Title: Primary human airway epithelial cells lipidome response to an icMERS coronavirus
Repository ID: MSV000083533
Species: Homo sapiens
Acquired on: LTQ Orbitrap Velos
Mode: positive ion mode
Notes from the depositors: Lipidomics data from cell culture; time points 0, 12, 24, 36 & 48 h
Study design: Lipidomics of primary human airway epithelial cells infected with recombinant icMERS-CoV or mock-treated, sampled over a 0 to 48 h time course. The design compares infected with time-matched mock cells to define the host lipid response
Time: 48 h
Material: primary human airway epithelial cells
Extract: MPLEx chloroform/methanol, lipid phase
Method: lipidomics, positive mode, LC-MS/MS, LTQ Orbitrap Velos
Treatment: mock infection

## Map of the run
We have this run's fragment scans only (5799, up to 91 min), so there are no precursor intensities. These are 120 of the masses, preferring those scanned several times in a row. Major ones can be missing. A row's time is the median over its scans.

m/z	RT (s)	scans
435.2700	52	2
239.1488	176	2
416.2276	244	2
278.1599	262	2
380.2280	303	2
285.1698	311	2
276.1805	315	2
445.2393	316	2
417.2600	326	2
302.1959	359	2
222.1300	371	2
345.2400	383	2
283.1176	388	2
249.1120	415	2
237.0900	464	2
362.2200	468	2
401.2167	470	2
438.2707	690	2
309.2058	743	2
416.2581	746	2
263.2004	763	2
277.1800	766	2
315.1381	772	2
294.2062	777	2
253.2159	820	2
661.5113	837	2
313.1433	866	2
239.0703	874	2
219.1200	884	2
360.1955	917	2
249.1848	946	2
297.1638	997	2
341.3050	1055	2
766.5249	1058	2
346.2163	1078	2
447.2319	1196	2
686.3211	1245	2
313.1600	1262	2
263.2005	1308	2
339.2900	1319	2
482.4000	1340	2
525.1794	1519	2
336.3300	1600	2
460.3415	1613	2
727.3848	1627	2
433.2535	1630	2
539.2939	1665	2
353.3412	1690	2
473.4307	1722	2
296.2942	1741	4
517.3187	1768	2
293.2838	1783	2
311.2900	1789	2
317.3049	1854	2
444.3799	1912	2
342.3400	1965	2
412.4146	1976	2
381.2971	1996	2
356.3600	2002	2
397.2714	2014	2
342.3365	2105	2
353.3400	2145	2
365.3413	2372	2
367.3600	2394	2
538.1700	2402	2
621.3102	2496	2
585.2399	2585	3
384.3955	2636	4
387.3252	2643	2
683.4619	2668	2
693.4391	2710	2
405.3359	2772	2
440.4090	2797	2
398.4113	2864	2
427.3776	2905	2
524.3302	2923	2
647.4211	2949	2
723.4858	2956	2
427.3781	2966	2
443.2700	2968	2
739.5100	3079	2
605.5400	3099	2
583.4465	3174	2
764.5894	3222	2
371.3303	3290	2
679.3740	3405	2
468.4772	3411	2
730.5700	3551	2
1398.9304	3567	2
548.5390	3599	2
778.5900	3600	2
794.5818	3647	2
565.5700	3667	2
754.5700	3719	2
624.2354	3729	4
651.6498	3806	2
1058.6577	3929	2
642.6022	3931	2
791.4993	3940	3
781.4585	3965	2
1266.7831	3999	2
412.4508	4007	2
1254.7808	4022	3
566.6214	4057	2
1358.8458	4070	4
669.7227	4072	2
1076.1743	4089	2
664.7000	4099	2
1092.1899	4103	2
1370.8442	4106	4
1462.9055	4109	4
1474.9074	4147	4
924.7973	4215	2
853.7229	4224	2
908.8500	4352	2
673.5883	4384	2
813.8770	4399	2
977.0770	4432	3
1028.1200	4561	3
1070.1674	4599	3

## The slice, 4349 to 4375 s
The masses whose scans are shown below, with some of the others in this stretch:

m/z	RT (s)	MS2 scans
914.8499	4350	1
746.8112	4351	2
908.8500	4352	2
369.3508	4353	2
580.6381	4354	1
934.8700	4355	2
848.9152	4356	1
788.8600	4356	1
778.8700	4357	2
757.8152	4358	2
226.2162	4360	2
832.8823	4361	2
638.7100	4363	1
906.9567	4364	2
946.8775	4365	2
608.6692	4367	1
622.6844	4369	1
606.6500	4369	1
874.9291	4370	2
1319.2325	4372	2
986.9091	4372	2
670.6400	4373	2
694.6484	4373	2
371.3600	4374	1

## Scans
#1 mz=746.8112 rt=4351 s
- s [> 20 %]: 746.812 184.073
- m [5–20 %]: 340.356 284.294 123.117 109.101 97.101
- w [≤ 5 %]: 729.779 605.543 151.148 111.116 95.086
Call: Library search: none. Formula: undetermined. By mass alone: 151.148 C11H19+, 123.117 C9H15+, 111.116 C8H15+, 109.101 C8H13+, 97.101 C7H13+, 95.086 C7H11+.

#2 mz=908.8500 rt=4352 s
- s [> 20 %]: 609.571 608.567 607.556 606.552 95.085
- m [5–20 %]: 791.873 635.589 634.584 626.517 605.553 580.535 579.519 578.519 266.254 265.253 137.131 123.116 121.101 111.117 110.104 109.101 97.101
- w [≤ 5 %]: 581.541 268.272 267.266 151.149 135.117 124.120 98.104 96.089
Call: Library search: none. Formula: undetermined. By mass alone: 123.116 C9H15+, 121.101 C9H13+, 111.117 C8H15+, 109.101 C8H13+, 97.101 C7H13+, 95.085 C7H11+.

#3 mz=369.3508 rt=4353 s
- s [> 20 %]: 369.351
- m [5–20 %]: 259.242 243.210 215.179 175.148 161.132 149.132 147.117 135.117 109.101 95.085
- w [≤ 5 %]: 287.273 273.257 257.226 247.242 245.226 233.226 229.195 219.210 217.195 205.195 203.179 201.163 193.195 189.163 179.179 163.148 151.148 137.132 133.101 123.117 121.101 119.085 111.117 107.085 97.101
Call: Ion formula C27H45+; adduct and structure open. Estimated probability 1.00.
Assigned peaks: 95.085: C7H11+ | 97.101: C7H13+ | 107.085: C8H11+ | 109.101: C8H13+ | 111.117: C8H15+ | 119.085: C9H11+ | 121.101: C9H13+ | 123.117: C9H15+ | 133.101: C10H13+ | 135.117: C10H15+ | 137.132: C10H17+ | 147.117: C11H15+ | 149.132: C11H17+ | 151.148: C11H19+ | 161.132: C12H17+ | 163.148: C12H19+ | 175.148: C13H19+ | 179.179: C13H23+ | 189.163: C14H21+ | 193.195: C14H25+ | 201.163: C15H21+ | 203.179: C15H23+ | 205.195: C15H25+ | 215.179: C16H23+ | 217.195: C16H25+ | 219.210: C16H27+ | 229.195: C17H25+ | 233.226: C17H29+ | 243.210: C18H27+ | 245.226: C18H29+ | 247.242: C18H31+ | 257.226: C19H29+ | 259.242: C19H31+ | 273.257: C20H33+ | 287.273: C21H35+ | 369.351: precursor

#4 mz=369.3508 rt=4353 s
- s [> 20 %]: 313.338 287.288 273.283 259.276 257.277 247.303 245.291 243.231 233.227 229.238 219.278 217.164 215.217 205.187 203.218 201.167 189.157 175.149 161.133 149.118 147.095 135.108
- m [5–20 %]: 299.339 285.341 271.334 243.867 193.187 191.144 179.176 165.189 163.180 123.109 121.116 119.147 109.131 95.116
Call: Ion formula C27H45+; adduct and structure open. This scan alone may not settle the call. Much of the strong signal is not assigned to this ion.

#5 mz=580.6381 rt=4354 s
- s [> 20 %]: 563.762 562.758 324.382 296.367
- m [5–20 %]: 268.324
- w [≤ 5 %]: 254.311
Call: Likely inorganic or metal-containing ion. Estimated probability 0.80.

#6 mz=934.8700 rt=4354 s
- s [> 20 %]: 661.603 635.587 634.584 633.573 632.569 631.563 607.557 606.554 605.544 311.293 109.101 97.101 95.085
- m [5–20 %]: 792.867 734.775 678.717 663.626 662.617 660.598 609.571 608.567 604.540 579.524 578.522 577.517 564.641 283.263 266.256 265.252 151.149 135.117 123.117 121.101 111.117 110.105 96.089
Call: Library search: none. Formula: undetermined. By mass alone: 151.149 C11H19+, 135.117 C10H15+, 123.117 C9H15+, 121.101 C9H13+, 111.117 C8H15+, 109.101 C8H13+, 97.101 C7H13+, 95.085 C7H11+.

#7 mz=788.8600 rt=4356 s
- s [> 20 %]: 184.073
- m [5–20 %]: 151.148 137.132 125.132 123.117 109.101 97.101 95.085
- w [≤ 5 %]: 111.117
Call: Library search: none. Formula: undetermined. By mass alone: 151.148 C11H19+, 137.132 C10H17+, 125.132 C9H17+, 123.117 C9H15+, 109.101 C8H13+, 97.101 C7H13+, 95.085 C7H11+.

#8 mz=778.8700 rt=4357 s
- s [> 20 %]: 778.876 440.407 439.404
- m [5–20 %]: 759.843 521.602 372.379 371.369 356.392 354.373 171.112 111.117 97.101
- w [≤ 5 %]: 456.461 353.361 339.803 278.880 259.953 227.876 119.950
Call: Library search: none. Formula: undetermined. By mass alone: 111.117 C8H15+, 97.101 C7H13+.

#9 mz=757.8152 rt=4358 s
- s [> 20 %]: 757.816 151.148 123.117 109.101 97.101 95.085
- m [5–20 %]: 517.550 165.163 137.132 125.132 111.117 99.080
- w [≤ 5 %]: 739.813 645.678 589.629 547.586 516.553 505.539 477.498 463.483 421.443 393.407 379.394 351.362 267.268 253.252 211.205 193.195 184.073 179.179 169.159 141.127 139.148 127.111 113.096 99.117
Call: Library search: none. Tentative formulas, best first: C53H105O+, score 0.70. The first would be C53H104O as [M+H]+. Assuming C53H105O+: assigned ions: 589.629 C41H81O+, 393.407 C27H53O+, 379.394 C26H51O+, 351.362 C24H47O+, 267.268 C18H35O+, 253.252 C17H33O+, 211.205 C14H27O+, 193.195 C14H25+, 179.179 C13H23+, 169.159 C11H21O+, 165.163 C12H21+, 151.148 C11H19+, 141.127 C9H17O+, 139.148 C10H19+, 137.132 C10H17+, 127.111 C8H15O+, 125.132 C9H17+, 123.117 C9H15+, 113.096 C7H13O+, 111.117 C8H15+, 109.101 C8H13+, 99.117 C7H15+, 99.080 C6H11O+, 97.101 C7H13+, 95.085 C7H11+.

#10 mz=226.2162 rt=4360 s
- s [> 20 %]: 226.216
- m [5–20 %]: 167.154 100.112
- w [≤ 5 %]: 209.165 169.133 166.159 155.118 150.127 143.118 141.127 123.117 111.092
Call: Ion formula probably C14H28NO+. The call may need more than this one scan. Estimated probability 0.84.
Assigned peaks: 100.112: C6H14N+ | 123.117: C9H15+ | 141.127: C9H17O+ | 166.159: C11H20N+ | 226.216: precursor

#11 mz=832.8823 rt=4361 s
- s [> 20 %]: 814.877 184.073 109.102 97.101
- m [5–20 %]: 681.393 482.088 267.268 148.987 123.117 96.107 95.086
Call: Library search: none. Formula: undetermined. By mass alone: 123.117 C9H15+, 109.102 C8H13+, 97.101 C7H13+, 95.086 C7H11+.

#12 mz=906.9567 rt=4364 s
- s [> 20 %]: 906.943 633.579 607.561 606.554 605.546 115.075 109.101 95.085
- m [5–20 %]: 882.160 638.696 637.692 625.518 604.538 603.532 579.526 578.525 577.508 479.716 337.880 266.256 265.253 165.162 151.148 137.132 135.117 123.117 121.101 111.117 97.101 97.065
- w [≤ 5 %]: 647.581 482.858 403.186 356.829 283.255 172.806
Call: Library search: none. Formula: undetermined. By mass alone: 151.148 C11H19+, 137.132 C10H17+, 135.117 C10H15+, 123.117 C9H15+, 121.101 C9H13+, 111.117 C8H15+, 109.101 C8H13+, 97.101 C7H13+, 95.085 C7H11+.

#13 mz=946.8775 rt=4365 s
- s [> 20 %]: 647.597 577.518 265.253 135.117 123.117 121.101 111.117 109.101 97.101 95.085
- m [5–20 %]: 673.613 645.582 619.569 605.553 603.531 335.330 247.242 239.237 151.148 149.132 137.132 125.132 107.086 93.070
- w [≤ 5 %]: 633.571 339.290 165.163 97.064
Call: triacylglycerol; TG 57:2; C60H112O6; [M+NH4]+. Sum composition; the individual chains are not resolved.
Assigned peaks: 93.070: C7H9+ | 95.085: C7H11+ | 97.064: C6H9O+ | 97.101: C7H13+ | 107.086: C8H11+ | 109.101: C8H13+ | 111.117: C8H15+ | 121.101: C9H13+ | 123.117: C9H15+ | 125.132: C9H17+ | 135.117: C10H15+ | 137.132: C10H17+ | 149.132: C11H17+ | 151.148: C11H19+ | 165.163: C12H21+ | 239.237: C16H31O+ | 247.242: C18H31+ | 265.253: C18H33O+ | 335.330: C23H43O+ | 339.290: C21H39O3+ | 577.518: C37H69O4+ | 603.531: C39H71O4+ | 619.569: C40H75O4+ | 645.582: C42H77O4+ | 647.597: C42H79O4+ | 673.613: C44H81O4+

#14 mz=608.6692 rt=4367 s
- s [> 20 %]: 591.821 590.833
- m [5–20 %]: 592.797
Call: Ion formula probably C41H86NO+.

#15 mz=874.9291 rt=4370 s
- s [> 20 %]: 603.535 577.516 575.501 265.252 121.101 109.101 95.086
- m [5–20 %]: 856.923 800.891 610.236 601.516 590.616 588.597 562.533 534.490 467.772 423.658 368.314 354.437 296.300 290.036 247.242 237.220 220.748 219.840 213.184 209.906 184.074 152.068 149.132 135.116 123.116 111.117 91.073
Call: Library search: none. Formula: undetermined. By mass alone: 149.132 C11H17+, 135.116 C10H15+, 123.116 C9H15+, 121.101 C9H13+, 111.117 C8H15+, 109.101 C8H13+, 95.086 C7H11+.

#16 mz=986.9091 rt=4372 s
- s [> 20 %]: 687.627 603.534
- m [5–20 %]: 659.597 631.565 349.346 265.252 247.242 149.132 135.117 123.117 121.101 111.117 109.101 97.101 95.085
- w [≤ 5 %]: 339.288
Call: [M+NH4]+ of TG 60:3, C63H116O6 (rule-based lipid annotation).
Assigned peaks: 95.085: C7H11+ | 97.101: C7H13+ | 109.101: C8H13+ | 111.117: C8H15+ | 121.101: C9H13+ | 123.117: C9H15+ | 135.117: C10H15+ | 149.132: C11H17+ | 247.242: C18H31+ | 265.252: C18H33O+ | 339.288: C21H39O3+ | 349.346: C24H45O+ | 603.534: C39H71O4+ | 631.565: C41H75O4+ | 659.597: C43H79O4+ | 687.627: C45H83O4+

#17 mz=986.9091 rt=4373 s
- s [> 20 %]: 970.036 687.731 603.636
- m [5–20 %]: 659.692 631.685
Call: Ion formula C63H120NO6+; adduct and structure open. This scan alone may not settle the call.

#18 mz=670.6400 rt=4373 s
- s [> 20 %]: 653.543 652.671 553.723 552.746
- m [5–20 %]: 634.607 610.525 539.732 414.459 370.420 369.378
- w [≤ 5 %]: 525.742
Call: Likely inorganic or metal-containing ion. Estimated probability 0.65.

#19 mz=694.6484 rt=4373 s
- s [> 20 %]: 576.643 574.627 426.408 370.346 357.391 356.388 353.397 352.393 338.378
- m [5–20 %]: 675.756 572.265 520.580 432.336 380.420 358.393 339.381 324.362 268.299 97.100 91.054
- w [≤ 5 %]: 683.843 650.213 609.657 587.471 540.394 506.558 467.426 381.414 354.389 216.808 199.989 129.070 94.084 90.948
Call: Ion formula probably C47H84NO2+. Estimated probability 0.69.
Assigned peaks: 91.054: C7H7+ | 97.100: C7H13+ | 129.070: C10H9+ | 268.299: C18H38N+ | 324.362: C22H46N+ | 338.378: C23H48N+ | 352.393: C24H50N+ | 356.388: C23H50NO+ | 370.346: C26H44N+ | 426.408: C30H52N+ | 467.426: C33H55O+ | 520.580: C36H74N+ | 574.627: C40H80N+

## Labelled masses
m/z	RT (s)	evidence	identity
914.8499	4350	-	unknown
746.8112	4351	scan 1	unknown
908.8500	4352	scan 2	unknown
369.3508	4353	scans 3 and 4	C27H45+
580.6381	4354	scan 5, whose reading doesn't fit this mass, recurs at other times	unknown (perhaps background, or a peak's tail)
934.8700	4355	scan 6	unknown
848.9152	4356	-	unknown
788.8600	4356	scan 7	unknown
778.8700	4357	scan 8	unknown
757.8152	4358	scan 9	unknown
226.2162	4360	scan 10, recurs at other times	tentatively C14H28NO+ (perhaps background, or a peak's tail)
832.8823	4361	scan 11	unknown
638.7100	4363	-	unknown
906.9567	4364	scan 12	unknown
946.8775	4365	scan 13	TG 57:2, C60H112O6 [M+NH4]+
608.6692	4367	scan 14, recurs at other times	tentatively C41H86NO+ (perhaps background, or a peak's tail)
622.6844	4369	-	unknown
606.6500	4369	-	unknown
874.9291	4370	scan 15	unknown
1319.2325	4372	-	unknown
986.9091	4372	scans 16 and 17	TG 60:3, C63H116O6 [M+NH4]+
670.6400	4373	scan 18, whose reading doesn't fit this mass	unknown
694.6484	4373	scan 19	tentatively C47H84NO2+
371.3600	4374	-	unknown